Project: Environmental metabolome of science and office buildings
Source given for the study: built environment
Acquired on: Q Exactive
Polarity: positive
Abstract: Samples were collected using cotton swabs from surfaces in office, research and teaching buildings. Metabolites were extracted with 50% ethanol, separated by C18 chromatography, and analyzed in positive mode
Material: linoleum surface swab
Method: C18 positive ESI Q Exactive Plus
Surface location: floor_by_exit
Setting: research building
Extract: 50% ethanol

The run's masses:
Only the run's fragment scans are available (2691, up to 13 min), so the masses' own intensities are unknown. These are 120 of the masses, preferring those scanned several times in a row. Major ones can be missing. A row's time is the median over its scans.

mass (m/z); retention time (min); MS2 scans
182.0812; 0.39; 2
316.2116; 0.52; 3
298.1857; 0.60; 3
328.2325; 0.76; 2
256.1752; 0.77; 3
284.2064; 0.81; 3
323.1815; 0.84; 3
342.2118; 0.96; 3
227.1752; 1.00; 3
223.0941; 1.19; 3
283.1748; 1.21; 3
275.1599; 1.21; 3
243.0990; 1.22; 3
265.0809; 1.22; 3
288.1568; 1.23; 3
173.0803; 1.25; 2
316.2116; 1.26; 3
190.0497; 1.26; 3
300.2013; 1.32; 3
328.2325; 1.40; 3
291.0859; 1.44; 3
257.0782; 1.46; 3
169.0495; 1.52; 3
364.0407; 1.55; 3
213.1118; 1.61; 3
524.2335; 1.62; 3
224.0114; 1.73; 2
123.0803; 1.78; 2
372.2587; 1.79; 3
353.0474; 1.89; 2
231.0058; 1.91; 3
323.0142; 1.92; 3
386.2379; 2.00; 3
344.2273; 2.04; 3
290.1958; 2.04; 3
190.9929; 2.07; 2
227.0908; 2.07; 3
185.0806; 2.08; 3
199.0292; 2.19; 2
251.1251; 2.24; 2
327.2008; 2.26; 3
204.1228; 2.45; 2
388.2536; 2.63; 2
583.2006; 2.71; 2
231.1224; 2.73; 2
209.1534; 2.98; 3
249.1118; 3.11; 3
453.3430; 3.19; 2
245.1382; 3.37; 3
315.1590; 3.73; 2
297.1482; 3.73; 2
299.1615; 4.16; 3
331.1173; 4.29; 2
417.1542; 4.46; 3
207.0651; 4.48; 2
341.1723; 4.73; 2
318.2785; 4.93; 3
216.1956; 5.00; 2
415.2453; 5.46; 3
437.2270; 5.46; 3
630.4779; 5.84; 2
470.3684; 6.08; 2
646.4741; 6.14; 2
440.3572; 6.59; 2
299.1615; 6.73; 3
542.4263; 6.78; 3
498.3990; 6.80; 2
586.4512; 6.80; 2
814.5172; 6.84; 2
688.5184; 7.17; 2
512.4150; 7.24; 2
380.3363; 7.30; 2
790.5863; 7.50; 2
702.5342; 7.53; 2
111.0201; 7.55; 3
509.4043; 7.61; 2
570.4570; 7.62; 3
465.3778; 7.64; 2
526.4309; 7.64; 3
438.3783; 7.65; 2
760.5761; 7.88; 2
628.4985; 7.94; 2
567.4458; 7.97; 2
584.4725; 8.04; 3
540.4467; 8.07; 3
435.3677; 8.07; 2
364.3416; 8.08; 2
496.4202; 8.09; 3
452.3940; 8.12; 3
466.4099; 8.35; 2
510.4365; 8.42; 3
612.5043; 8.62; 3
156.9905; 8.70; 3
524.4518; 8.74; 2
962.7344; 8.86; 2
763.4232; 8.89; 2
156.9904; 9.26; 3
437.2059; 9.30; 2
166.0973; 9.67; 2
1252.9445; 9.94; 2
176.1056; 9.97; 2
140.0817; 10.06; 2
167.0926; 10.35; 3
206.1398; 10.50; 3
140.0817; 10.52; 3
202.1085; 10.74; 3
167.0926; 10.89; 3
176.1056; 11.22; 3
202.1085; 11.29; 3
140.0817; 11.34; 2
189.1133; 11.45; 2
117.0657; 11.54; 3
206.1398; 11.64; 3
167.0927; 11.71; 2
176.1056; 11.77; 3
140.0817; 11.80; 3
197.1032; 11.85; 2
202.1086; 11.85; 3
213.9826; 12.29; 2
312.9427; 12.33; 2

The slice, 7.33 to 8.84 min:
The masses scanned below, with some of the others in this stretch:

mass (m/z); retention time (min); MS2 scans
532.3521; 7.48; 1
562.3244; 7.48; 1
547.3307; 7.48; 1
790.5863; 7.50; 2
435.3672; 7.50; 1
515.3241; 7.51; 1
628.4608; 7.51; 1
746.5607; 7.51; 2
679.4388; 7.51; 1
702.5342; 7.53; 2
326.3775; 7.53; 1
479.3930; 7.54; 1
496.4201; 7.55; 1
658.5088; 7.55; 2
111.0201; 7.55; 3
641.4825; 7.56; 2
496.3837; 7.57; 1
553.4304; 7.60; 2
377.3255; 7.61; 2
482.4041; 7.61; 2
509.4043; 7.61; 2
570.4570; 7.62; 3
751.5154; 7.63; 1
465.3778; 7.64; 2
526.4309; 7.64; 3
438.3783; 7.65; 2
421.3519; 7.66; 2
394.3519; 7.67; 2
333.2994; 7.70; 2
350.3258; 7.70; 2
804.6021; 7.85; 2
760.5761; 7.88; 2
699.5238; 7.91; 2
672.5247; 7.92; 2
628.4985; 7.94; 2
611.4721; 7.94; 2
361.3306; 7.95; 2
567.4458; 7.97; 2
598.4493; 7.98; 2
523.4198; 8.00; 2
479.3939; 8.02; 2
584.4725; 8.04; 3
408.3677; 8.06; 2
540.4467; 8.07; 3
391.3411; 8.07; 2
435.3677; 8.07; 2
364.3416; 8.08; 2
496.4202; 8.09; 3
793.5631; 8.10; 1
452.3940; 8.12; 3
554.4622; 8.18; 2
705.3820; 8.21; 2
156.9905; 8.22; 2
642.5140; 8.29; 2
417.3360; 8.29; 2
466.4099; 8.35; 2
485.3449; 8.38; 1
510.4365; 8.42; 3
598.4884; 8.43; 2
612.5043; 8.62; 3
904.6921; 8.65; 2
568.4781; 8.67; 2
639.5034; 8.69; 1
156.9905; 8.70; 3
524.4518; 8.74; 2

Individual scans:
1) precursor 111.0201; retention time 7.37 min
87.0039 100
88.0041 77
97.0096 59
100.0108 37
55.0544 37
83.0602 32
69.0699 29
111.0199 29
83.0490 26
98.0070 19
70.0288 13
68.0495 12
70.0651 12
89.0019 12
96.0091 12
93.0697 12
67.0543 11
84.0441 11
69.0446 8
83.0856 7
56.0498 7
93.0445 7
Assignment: Formula: undetermined. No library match.

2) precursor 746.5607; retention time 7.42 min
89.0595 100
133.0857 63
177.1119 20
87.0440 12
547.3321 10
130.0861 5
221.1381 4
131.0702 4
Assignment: Tentative composition C37H80NO13+. Likely class: Organooxygen compounds.
Fragment ions: 87.0440 C4H7O2+; 89.0595 C4H9O2+; 177.1119 C8H17O4+; 547.3321 C24H51O13+
Chance of each structure for C37H76O13 [M+NH4]+: 0.16 CCCCCCCCCCCCCOCCOCCOCCOCCOCCOCCOCCOCCOCCOCCOCCOCCO; 0.06 CCCCCCCCCCCC(C)OCCOCCOCCOCCOCCOCCOCCOCCOCCOCCOCCOCCO (in silico); 0.78 none of these

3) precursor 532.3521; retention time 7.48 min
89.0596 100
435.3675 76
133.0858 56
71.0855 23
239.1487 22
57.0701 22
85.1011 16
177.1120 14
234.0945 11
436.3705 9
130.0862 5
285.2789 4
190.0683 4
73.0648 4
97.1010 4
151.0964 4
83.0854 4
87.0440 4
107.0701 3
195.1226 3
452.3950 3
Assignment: Tentatively CCCCCCCCCCCCCCOCCOCCOCCOCCOCCOS(=O)(=O)O or a related isomer (C24H50O9S, [M+NH4]+). Likely class: Organic sulfuric acids and derivatives.
Fragment ions: 57.0701 C4H9+; 71.0855 C5H11+; 73.0648 C4H9O+; 85.1011 C6H13+; 89.0596 C4H9O2+; 97.1010 C7H13+; 151.0964 C6H15O4+; 177.1120 C8H17O4+; 190.0683 C11H12NS+; 234.0945 C13H16NOS+; 239.1487 C10H23O6+; 285.2789 C18H37O2+; 435.3675 C24H51O6+ (loss of H3NO3S)

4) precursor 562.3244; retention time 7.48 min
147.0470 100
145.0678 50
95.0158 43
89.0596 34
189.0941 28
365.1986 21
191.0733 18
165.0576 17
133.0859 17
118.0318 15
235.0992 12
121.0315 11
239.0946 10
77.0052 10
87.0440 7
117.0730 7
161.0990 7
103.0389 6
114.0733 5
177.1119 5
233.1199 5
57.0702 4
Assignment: By mass alone: 103.0389 C4H7O3+, 89.0596 C4H9O2+, 87.0440 C4H7O2+. Candidate ion formulas, none certain: C24H52NO11S+ 0.10. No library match.

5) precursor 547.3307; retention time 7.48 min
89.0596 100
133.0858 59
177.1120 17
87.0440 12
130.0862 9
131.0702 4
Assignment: Likely dodecaethylene glycol, OCCOCCOCCOCCOCCOCCOCCOCCOCCOCCOCCOCCO (C24H50O13, [M+H]+).
Fragment ions: 87.0440 C4H7O2+; 89.0596 C4H9O2+ (*CCOCCO); 177.1120 C8H17O4+ (*CCOCCOCCOCCO)
Chance of each structure for C24H50O13 [M+H]+: 0.84 dodecaethylene glycol, OCCOCCOCCOCCOCCOCCOCCOCCOCCOCCOCCOCCO; 0.16 none of these

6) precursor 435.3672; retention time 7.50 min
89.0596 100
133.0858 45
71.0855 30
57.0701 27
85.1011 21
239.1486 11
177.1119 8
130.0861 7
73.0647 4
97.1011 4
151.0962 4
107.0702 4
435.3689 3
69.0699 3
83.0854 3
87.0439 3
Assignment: Tentatively CCCCCCCCCCCCCCOCCOCCOCCOCCOCCO or a related isomer (C24H50O6, [M+H]+).
Fragment ions: 57.0701 C4H9+; 71.0855 C5H11+; 73.0647 C4H9O+; 85.1011 C6H13+; 239.1486 C10H23O6+; 435.3689 C24H51O6+ precursor

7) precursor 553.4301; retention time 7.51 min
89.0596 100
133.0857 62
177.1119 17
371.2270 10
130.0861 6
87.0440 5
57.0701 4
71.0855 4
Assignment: C29H61O9+; most likely C29H60O9 as [M+H]+. No structure assigned.
Fragment ions: 57.0701 C4H9+; 71.0855 C5H11+; 87.0440 C4H7O2+; 89.0596 C4H9O2+; 177.1119 C8H17O4+; 371.2270 C16H35O9+
Chance of each structure for C29H60O9 [M+H]+: 0.14 CCCCCCCCCCCC(C)OCCOCCOCCOCCOCCOCCOCCOCCO; 0.11 CCCCCCCCCCCCCOCCOCCOCCOCCOCCOCCOCCOCCO; 0.75 none of these

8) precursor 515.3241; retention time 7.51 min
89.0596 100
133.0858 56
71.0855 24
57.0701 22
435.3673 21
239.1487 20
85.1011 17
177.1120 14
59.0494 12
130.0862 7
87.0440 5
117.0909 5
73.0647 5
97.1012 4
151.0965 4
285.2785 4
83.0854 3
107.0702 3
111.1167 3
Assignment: Appears at about the same time as scan 3, and the two masses fit one molecule, C24H50O9S, as [M+NH4]+ there and [M+H]+ here. The ion is then C24H51O9S+.
Fragment ions: 57.0701 C4H9+; 59.0494 C3H7O+; 71.0855 C5H11+; 73.0647 C4H9O+; 85.1011 C6H13+; 87.0440 C4H7O2+; 89.0596 C4H9O2+; 117.0909 C6H13O2+; 177.1120 C8H17O4+; 239.1487 C10H23O6+; 435.3673 C24H51O6+ (loss of SO3)
Chance of each structure for C24H50O9S [M+H]+: 0.29 CCCCCCCCCCCCCCOCCOCCOCCOCCOCCOS(=O)(=O)O; 0.71 none of these

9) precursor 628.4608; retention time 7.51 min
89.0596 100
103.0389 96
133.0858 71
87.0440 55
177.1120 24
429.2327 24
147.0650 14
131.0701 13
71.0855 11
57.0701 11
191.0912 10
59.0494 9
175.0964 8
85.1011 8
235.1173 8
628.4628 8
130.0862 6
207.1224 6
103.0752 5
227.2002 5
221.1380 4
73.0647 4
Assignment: Tentatively CCCCCCCCCCCCCOCCOCCOCCOCCOCCOCCOCCOCCOCC(=O)O or a related isomer (C31H62O11, [M+NH4]+).
Fragment ions: 57.0701 C4H9+; 59.0494 C3H7O+; 71.0855 C5H11+; 85.1011 C6H13+; 87.0440 C4H7O2+; 89.0596 C4H9O2+; 103.0389 C4H7O3+; 103.0752 C5H11O2+; 131.0701 C6H11O3+; 147.0650 C6H11O4+; 175.0964 C8H15O4+; 177.1120 C8H17O4+; 191.0912 C8H15O5+; 207.1224 C9H19O5+; 221.1380 C10H21O5+; 227.2002 C14H27O2+; 235.1173 C10H19O6+; 429.2327 C18H37O11+; 628.4628 C31H66NO11+ precursor

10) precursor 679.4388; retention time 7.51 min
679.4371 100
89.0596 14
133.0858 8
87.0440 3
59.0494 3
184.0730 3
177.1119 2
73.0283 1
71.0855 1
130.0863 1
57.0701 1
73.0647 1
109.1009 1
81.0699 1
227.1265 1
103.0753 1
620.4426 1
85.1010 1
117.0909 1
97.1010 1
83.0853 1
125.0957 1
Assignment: Tentative composition C33H68KO11+. Another ion of the same compound would help confirm this.
Fragment ions: 57.0701 C4H9+; 59.0494 C3H7O+; 71.0855 C5H11+; 73.0283 C3H5O2+; 73.0647 C4H9O+; 81.0699 C6H9+; 83.0853 C6H11+; 85.1010 C6H13+; 87.0440 C4H7O2+; 89.0596 C4H9O2+; 97.1010 C7H13+; 103.0753 C5H11O2+; 109.1009 C8H13+; 117.0909 C6H13O2+; 125.0957 C8H13O+; 177.1119 C8H17O4+; 227.1265 C12H19O4+; 679.4371 C33H68KO11+ precursor

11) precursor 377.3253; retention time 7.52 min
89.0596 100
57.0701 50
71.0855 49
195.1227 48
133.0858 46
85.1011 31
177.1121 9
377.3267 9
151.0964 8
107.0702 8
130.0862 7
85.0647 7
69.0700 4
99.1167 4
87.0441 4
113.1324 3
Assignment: Tentatively 2-[2-[2-(2-tridecoxyethoxy)ethoxy]ethoxy]ethanol, CCCCCCCCCCCCCOCCOCCOCCOCCO or a related isomer (C21H44O5, [M+H]+). Likely class: Organooxygen compounds.
Fragment ions: 57.0701 C4H9+; 69.0700 C5H9+; 71.0855 C5H11+; 85.0647 C5H9O+; 85.1011 C6H13+; 107.0702 C4H11O3+; 151.0964 C6H15O4+; 195.1227 C8H19O5+; 377.3267 C21H45O5+ precursor

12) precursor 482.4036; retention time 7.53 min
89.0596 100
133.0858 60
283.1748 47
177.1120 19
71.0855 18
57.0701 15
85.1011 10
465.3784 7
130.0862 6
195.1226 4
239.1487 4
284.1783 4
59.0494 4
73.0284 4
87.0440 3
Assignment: C25H56NO7+; most likely C25H52O7 as [M+NH4]+. No structure assigned.
Fragment ions: 57.0701 C4H9+; 71.0855 C5H11+; 85.1011 C6H13+; 283.1748 C12H27O7+; 465.3784 C25H53O7+ (loss of NH3)
Chance of each structure for C25H52O7 [M+NH4]+: 0.27 CCCCCCCCCCCCCOCCOCCOCCOCCOCCOCCO; 0.08 CCCCCCCCCCCC(C)OCCOCCOCCOCCOCCOCCO (in silico); 0.65 none of these

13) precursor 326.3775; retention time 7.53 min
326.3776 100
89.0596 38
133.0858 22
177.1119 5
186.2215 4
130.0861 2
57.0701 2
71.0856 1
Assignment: Ion formula C22H48N+; adduct and structure open.

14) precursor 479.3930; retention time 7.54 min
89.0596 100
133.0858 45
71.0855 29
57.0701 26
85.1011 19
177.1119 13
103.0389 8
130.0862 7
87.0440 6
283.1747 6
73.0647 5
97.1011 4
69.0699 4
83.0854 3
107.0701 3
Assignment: Tentatively 3,6,9,12,15,18-Hexaoxadotriacontan-1-ol, CCCCCCCCCCCCCCOCCOCCOCCOCCOCCOCCO or a related isomer (C26H54O7, [M+H]+).
Fragment ions: 57.0701 C4H9+; 71.0855 C5H11+; 73.0647 C4H9O+; 85.1011 C6H13+; 87.0440 C4H7O2+; 97.1011 C7H13+; 103.0389 C4H7O3+; 283.1747 C12H27O7+

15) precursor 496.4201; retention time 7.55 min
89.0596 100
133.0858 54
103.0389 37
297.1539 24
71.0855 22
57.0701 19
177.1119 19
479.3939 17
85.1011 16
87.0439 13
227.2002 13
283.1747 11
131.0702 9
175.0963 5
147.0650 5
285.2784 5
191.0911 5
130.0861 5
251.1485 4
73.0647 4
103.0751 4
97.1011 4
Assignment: Elutes with scan 14, and together they fit one molecule, C26H54O7, as [M+H]+ there and [M+NH4]+ here. Tentatively 3,6,9,12,15,18-Hexaoxadotriacontan-1-ol, CCCCCCCCCCCCCCOCCOCCOCCOCCOCCOCCO or a related isomer (C26H54O7, [M+NH4]+). Likely class: Organooxygen compounds.
Fragment ions: 57.0701 C4H9+; 71.0855 C5H11+; 73.0647 C4H9O+; 85.1011 C6H13+; 87.0439 C4H7O2+; 103.0389 C4H7O3+; 131.0702 C6H11O3+; 147.0650 C6H11O4+; 175.0963 C8H15O4+; 191.0911 C8H15O5+; 227.2002 C14H27O2+; 251.1485 C11H23O6+; 283.1747 C12H27O7+; 479.3939 C26H55O7+ (loss of NH3)

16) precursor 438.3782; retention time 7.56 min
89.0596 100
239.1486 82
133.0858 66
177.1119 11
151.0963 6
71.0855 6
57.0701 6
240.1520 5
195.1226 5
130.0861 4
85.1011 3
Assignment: C23H52NO6+; most likely C23H48O6 as [M+NH4]+. No structure assigned.
Fragment ions: 57.0701 C4H9+; 71.0855 C5H11+; 151.0963 C6H15O4+; 195.1226 C8H19O5+; 239.1486 C10H23O6+
Chance of each structure for C23H48O6 [M+NH4]+: 0.20 2-[2-[2-[2-(2-tridecoxyethoxy)ethoxy]ethoxy]ethoxy]ethanol, CCCCCCCCCCCCCOCCOCCOCCOCCOCCO; 0.11 CCCCCCCCCCCC(C)OCCOCCOCCOCCOCCO (in silico); 0.69 none of these

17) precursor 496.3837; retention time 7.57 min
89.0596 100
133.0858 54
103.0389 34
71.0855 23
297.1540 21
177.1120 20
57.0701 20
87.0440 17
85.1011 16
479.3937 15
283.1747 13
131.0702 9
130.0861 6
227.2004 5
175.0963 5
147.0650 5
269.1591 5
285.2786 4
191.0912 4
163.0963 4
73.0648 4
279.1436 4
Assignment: Tentatively CCCCCCCCCCCCCOCCOCCOCCOCCOCCOCC(=O)O or a related isomer (C25H50O8, [M+NH4]+). Likely class: Carboxylic acids and derivatives.
Fragment ions: 57.0701 C4H9+; 71.0855 C5H11+; 85.1011 C6H13+; 87.0440 C4H7O2+; 89.0596 C4H9O2+; 103.0389 C4H7O3+; 131.0702 C6H11O3+; 147.0650 C6H11O4+; 163.0963 C7H15O4+; 175.0963 C8H15O4+; 177.1120 C8H17O4+; 191.0912 C8H15O5+; 227.2004 C14H27O2+; 269.1591 C11H25O7+; 283.1747 C12H27O7+; 285.2786 C18H37O2+; 297.1540 C12H25O8+

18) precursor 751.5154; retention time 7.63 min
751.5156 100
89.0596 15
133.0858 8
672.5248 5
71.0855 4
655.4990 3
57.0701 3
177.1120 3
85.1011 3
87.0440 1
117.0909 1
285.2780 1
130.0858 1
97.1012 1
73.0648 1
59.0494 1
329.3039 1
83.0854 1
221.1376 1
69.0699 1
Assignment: Tentative composition C37H76NaO13+. Another ion of the same compound would help confirm this.
Fragment ions: 57.0701 C4H9+; 59.0494 C3H7O+; 71.0855 C5H11+; 73.0648 C4H9O+; 83.0854 C6H11+; 85.1011 C6H13+; 87.0440 C4H7O2+; 89.0596 C4H9O2+; 97.1012 C7H13+; 117.0909 C6H13O2+; 177.1120 C8H17O4+; 221.1376 C10H21O5+; 285.2780 C18H37O2+; 329.3039 C20H41O3+; 655.4990 C34H71O11+ (loss of C3H5NaO2); 751.5156 C37H76NaO13+ precursor

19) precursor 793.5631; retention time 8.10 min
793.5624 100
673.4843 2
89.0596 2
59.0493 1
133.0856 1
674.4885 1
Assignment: C40H82NaO13+; most likely C40H82O13 as [M+Na]+. No structure assigned. Another ion of the same compound would help confirm this.
Fragment ions: 59.0493 C3H7O+; 89.0596 C4H9O2+; 673.4843 C35H70NaO10+; 793.5624 C40H82NaO13+ precursor

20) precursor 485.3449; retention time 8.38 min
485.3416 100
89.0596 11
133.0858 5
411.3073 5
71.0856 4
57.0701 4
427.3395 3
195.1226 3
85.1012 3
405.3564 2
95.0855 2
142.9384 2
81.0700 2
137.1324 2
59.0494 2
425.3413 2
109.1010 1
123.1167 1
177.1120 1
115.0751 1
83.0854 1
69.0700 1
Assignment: C25H50NaO7+; most likely C25H50O7 as [M+Na]+. No structure assigned. Another ion of the same compound would help confirm this.
Fragment ions: 57.0701 C4H9+; 59.0494 C3H7O+; 69.0700 C5H9+; 71.0856 C5H11+; 81.0700 C6H9+; 83.0854 C6H11+; 85.1012 C6H13+; 95.0855 C7H11+; 109.1010 C8H13+; 115.0751 C6H11O2+; 123.1167 C9H15+; 137.1324 C10H17+; 195.1226 C8H19O5+; 405.3564 C23H49O5+ (loss of C2HNaO2); 411.3073 C22H44NaO5+ (loss of C3H6O2); 427.3395 C23H48NaO5+ (loss of C2H2O2); 485.3416 C25H50NaO7+ precursor

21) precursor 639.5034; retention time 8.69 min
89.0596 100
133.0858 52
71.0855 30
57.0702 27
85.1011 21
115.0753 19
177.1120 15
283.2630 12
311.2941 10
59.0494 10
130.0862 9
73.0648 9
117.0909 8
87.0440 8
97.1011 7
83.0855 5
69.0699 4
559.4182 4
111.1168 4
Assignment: Tentatively CCCCCCCCCCCCCCCCOCCOCCOCCOCCOCCOCCOCCOCCOCCO or a related isomer (C34H70O10, [M+H]+).
Fragment ions: 57.0702 C4H9+; 59.0494 C3H7O+; 69.0699 C5H9+; 71.0855 C5H11+; 73.0648 C4H9O+; 83.0855 C6H11+; 85.1011 C6H13+; 87.0440 C4H7O2+; 97.1011 C7H13+; 115.0753 C6H11O2+; 117.0909 C6H13O2+; 283.2630 C18H35O2+; 311.2941 C20H39O2+; 559.4182 C31H59O8+

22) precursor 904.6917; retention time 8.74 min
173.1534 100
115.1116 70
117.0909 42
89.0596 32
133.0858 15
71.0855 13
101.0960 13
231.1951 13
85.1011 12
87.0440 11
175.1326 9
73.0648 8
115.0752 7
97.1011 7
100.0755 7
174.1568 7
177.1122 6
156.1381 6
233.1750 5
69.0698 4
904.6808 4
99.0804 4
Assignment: Tentative composition C46H98NO15+.
Fragment ions: 71.0855 C5H11+; 73.0648 C4H9O+; 85.1011 C6H13+; 87.0440 C4H7O2+; 89.0596 C4H9O2+; 97.1011 C7H13+; 101.0960 C6H13O+; 115.0752 C6H11O2+; 115.1116 C7H15O+; 117.0909 C6H13O2+; 156.1381 C9H18NO+; 173.1534 C10H21O2+; 175.1326 C9H19O3+; 177.1122 C8H17O4+; 231.1951 C13H27O3+; 233.1750 C12H25O4+
Chance of each structure for C46H94O15 [M+NH4]+: 0.43 CCCCOCC(C)OCC(C)OCC(C)OCC(C)OCC(C)OCC(C)OCC(C)OCC(C)OCC(C)OCC(C)OCC(C)OCC(C)OCC(C)OCC(C)O; 0.09 CCCCOC(C)COC(C)COC(C)COC(C)COC(C)COC(C)COC(C)COC(C)COC(C)COC(C)COC(C)COC(C)COC(C)COC(C)CO; 0.48 none of these

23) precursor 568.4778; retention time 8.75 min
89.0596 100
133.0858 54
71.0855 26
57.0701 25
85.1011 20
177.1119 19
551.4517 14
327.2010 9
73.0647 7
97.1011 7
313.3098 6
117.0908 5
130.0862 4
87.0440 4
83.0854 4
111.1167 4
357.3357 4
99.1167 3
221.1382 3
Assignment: Tentatively CCCCCCCCCCCCCCCCOCCOCCOCCOCCOCCOCCOCCO or a related isomer (C30H62O8, [M+NH4]+).
Fragment ions: 57.0701 C4H9+; 71.0855 C5H11+; 73.0647 C4H9O+; 85.1011 C6H13+; 87.0440 C4H7O2+; 97.1011 C7H13+; 117.0908 C6H13O2+; 327.2010 C14H31O8+; 551.4517 C30H63O8+ (loss of NH3)

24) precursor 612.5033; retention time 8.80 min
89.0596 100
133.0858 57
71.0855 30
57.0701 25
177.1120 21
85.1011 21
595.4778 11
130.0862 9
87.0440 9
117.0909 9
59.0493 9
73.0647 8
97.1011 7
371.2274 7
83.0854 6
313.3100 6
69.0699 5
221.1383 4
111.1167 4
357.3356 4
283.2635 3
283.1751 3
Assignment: Tentatively CCCCCCCCCCCCCCCCOCCOCCOCCOCCOCCOCCOCCOCCO or a related isomer (C32H66O9, [M+NH4]+).
Fragment ions: 57.0701 C4H9+; 59.0493 C3H7O+; 69.0699 C5H9+; 71.0855 C5H11+; 73.0647 C4H9O+; 83.0854 C6H11+; 85.1011 C6H13+; 87.0440 C4H7O2+; 97.1011 C7H13+; 111.1167 C8H15+; 117.0909 C6H13O2+; 313.3100 C20H41O2+; 371.2274 C16H35O9+; 595.4778 C32H67O9+ (loss of NH3)

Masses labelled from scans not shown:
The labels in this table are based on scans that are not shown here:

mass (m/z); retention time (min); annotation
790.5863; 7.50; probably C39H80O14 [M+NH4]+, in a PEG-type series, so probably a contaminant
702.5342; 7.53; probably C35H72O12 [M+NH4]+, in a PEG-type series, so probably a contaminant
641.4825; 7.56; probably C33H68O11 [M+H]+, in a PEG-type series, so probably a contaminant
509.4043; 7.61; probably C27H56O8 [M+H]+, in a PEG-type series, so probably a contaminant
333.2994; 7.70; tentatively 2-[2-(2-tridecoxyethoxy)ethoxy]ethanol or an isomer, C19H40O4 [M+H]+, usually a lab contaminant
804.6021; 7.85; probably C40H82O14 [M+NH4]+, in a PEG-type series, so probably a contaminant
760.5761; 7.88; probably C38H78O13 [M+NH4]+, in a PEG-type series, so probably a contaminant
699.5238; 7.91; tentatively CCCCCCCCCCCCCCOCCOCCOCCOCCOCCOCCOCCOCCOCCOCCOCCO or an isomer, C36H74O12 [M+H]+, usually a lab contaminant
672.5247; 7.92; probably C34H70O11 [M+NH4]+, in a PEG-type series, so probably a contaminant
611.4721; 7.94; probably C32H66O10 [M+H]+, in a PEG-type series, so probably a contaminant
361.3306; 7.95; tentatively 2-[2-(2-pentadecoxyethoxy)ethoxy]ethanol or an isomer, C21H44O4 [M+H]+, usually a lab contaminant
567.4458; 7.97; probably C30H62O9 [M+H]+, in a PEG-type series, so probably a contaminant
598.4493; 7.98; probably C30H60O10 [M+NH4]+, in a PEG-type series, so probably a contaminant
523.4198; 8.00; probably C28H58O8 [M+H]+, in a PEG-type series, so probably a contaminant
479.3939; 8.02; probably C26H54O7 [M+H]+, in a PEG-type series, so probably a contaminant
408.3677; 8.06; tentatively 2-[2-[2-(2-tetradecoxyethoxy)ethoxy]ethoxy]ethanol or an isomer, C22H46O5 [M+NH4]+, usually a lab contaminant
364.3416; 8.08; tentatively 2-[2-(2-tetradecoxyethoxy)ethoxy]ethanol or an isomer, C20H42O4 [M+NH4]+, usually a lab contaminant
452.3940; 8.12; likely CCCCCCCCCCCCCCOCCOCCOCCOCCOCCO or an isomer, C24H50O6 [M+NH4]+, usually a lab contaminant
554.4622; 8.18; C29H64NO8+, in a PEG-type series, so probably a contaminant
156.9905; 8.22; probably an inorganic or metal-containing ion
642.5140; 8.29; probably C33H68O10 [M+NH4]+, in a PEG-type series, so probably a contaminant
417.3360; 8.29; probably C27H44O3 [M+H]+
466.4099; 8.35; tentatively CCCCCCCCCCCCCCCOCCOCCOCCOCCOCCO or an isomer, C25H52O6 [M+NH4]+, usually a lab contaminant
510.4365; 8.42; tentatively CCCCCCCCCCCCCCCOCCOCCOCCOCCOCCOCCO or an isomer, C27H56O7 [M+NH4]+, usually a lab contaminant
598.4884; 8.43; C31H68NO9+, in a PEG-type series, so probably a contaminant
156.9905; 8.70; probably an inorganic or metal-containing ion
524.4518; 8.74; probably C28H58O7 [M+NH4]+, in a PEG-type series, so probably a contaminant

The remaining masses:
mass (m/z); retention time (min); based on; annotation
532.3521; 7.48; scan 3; tentatively CCCCCCCCCCCCCCOCCOCCOCCOCCOCCOS(=O)(=O)O or an isomer, C24H50O9S [M+NH4]+, usually a lab contaminant
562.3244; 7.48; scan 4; unlabelled
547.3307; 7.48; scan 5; likely dodecaethylene glycol, C24H50O13 [M+H]+, usually a lab contaminant
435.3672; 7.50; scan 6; tentatively CCCCCCCCCCCCCCOCCOCCOCCOCCOCCO or an isomer, C24H50O6 [M+H]+, usually a lab contaminant
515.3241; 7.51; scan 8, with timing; probably [M+H]+ of the molecule that gives 532.3521 (tentatively CCCCCCCCCCCCCCOCCOCCOCCOCCOCCOS(=O)(=O)O or an isomer), usually a lab contaminant
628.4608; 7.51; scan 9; tentatively CCCCCCCCCCCCCOCCOCCOCCOCCOCCOCCOCCOCCOCC(=O)O or an isomer, C31H62O11 [M+NH4]+, usually a lab contaminant
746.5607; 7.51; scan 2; tentatively C37H80NO13+, in a PEG-type series, so probably a contaminant
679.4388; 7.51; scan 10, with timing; probably [M+K]+ of the molecule that gives 641.4825 (C33H68O11), in a PEG-type series, so probably a contaminant
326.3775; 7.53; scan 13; probably C22H48N+
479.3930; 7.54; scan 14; tentatively 3,6,9,12,15,18-Hexaoxadotriacontan-1-ol or an isomer, C26H54O7 [M+H]+, usually a lab contaminant
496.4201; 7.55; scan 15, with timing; probably [M+NH4]+ of the molecule that gives 479.3930 (tentatively 3,6,9,12,15,18-Hexaoxadotriacontan-1-ol or an isomer), usually a lab contaminant
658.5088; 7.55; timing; probably [M+NH4]+ of the molecule that gives 641.4825 (C33H68O11), in a PEG-type series, so probably a contaminant
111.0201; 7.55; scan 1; unlabelled
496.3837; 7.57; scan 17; tentatively CCCCCCCCCCCCCOCCOCCOCCOCCOCCOCC(=O)O or an isomer, C25H50O8 [M+NH4]+, usually a lab contaminant
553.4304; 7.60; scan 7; probably C29H60O9 [M+H]+, in a PEG-type series, so probably a contaminant
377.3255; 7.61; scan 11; tentatively 2-[2-[2-(2-tridecoxyethoxy)ethoxy]ethoxy]ethanol or an isomer, C21H44O5 [M+H]+, usually a lab contaminant
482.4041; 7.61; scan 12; probably C25H52O7 [M+NH4]+, in a PEG-type series, so probably a contaminant
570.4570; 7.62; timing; probably [M+NH4]+ of the molecule that gives 553.4304 (C29H60O9), in a PEG-type series, so probably a contaminant
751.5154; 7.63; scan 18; tentatively C37H76NaO13+
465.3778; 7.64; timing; probably [M+H]+ of the molecule that gives 482.4041 (C25H52O7), in a PEG-type series, so probably a contaminant
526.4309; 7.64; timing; probably [M+NH4]+ of the molecule that gives 509.4043 (C27H56O8), in a PEG-type series, so probably a contaminant
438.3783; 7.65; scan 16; probably C23H48O6 [M+NH4]+, in a PEG-type series, so probably a contaminant
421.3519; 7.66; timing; probably [M+H]+ of the molecule that gives 438.3783 (C23H48O6), in a PEG-type series, so probably a contaminant
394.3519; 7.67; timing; probably [M+NH4]+ of the molecule that gives 377.3255 (C21H44O5), usually a lab contaminant
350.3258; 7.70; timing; probably [M+NH4]+ of the molecule that gives 333.2994 (tentatively 2-[2-(2-tridecoxyethoxy)ethoxy]ethanol or an isomer), usually a lab contaminant
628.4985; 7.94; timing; probably [M+NH4]+ of the molecule that gives 611.4721 (C32H66O10), in a PEG-type series, so probably a contaminant
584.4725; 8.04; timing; probably [M+NH4]+ of the molecule that gives 567.4458 (C30H62O9), in a PEG-type series, so probably a contaminant
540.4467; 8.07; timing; probably [M+NH4]+ of the molecule that gives 523.4198 (C28H58O8), in a PEG-type series, so probably a contaminant
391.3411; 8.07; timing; probably [M+H]+ of the molecule that gives 408.3677 (C22H46O5), usually a lab contaminant
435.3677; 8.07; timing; probably [M+H]+ of the molecule that gives 452.3940 (likely CCCCCCCCCCCCCCOCCOCCOCCOCCOCCO or an isomer), usually a lab contaminant
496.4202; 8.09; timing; probably [M+NH4]+ of the molecule that gives 479.3939 (C26H54O7), in a PEG-type series, so probably a contaminant
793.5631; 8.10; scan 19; probably C40H82O13 [M+Na]+
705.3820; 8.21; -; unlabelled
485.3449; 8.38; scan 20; probably C25H50O7 [M+Na]+
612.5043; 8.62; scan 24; tentatively CCCCCCCCCCCCCCCCOCCOCCOCCOCCOCCOCCOCCOCCO or an isomer, C32H66O9 [M+NH4]+, usually a lab contaminant
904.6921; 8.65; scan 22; tentatively C46H98NO15+
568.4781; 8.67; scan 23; tentatively CCCCCCCCCCCCCCCCOCCOCCOCCOCCOCCOCCOCCO or an isomer, C30H62O8 [M+NH4]+, usually a lab contaminant
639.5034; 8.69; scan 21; tentatively CCCCCCCCCCCCCCCCOCCOCCOCCOCCOCCOCCOCCOCCOCCO or an isomer, C34H70O10 [M+H]+, usually a lab contaminant

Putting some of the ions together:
- At 7.48 min, 2 masses probably come from one molecule, tentatively CCCCCCCCCCCCCCOCCOCCOCCOCCOCCOS(=O)(=O)O or an isomer (C24H50O9S), usually a lab contaminant: 532.3521 [M+NH4]+ and 515.3241 [M+H]+.
- At 7.54 min, 2 masses probably come from one molecule, tentatively 3,6,9,12,15,18-Hexaoxadotriacontan-1-ol or an isomer (C26H54O7), usually a lab contaminant: 479.3930 [M+H]+ and 496.4201 [M+NH4]+.
- At 7.56 min, 3 masses probably come from one molecule, C33H68O11, in a PEG-type series, so probably a contaminant: 641.4825 [M+H]+, 658.5088 [M+NH4]+ and 679.4388 [M+K]+.
- At 7.60 min, 2 masses probably come from one molecule, C29H60O9, in a PEG-type series, so probably a contaminant: 553.4304 [M+H]+ and 570.4570 [M+NH4]+.
- At 7.61 min, 2 masses probably come from one molecule, tentatively 2-[2-[2-(2-tridecoxyethoxy)ethoxy]ethoxy]ethanol or an isomer (C21H44O5), usually a lab contaminant: 377.3255 [M+H]+ and 394.3519 [M+NH4]+.
- At 7.61 min, 2 masses probably come from one molecule, C25H52O7, in a PEG-type series, so probably a contaminant: 482.4041 [M+NH4]+ and 465.3778 [M+H]+.
- At 7.61 min, 2 masses probably come from one molecule, C27H56O8, in a PEG-type series, so probably a contaminant: 509.4043 [M+H]+ and 526.4309 [M+NH4]+.
- At 7.65 min, 2 masses probably come from one molecule, C23H48O6, in a PEG-type series, so probably a contaminant: 438.3783 [M+NH4]+ and 421.3519 [M+H]+.
- At 7.70 min, 2 masses probably come from one molecule, tentatively 2-[2-(2-tridecoxyethoxy)ethoxy]ethanol or an isomer (C19H40O4), usually a lab contaminant: 333.2994 [M+H]+ and 350.3258 [M+NH4]+.
- At 7.94 min, 2 masses probably come from one molecule, C32H66O10, in a PEG-type series, so probably a contaminant: 611.4721 [M+H]+ and 628.4985 [M+NH4]+.
- At 7.97 min, 2 masses probably come from one molecule, C30H62O9, in a PEG-type series, so probably a contaminant: 567.4458 [M+H]+ and 584.4725 [M+NH4]+.
- At 8.00 min, 2 masses probably come from one molecule, C28H58O8, in a PEG-type series, so probably a contaminant: 523.4198 [M+H]+ and 540.4467 [M+NH4]+.
- At 8.02 min, 2 masses probably come from one molecule, C26H54O7, in a PEG-type series, so probably a contaminant: 479.3939 [M+H]+ and 496.4202 [M+NH4]+.
- At 8.06 min, 2 masses probably come from one molecule, tentatively 2-[2-[2-(2-tetradecoxyethoxy)ethoxy]ethoxy]ethanol or an isomer (C22H46O5), usually a lab contaminant: 408.3677 [M+NH4]+ and 391.3411 [M+H]+.
- At 8.12 min, 2 masses probably come from one molecule, likely CCCCCCCCCCCCCCOCCOCCOCCOCCOCCO or an isomer (C24H50O6), usually a lab contaminant: 452.3940 [M+NH4]+ and 435.3677 [M+H]+.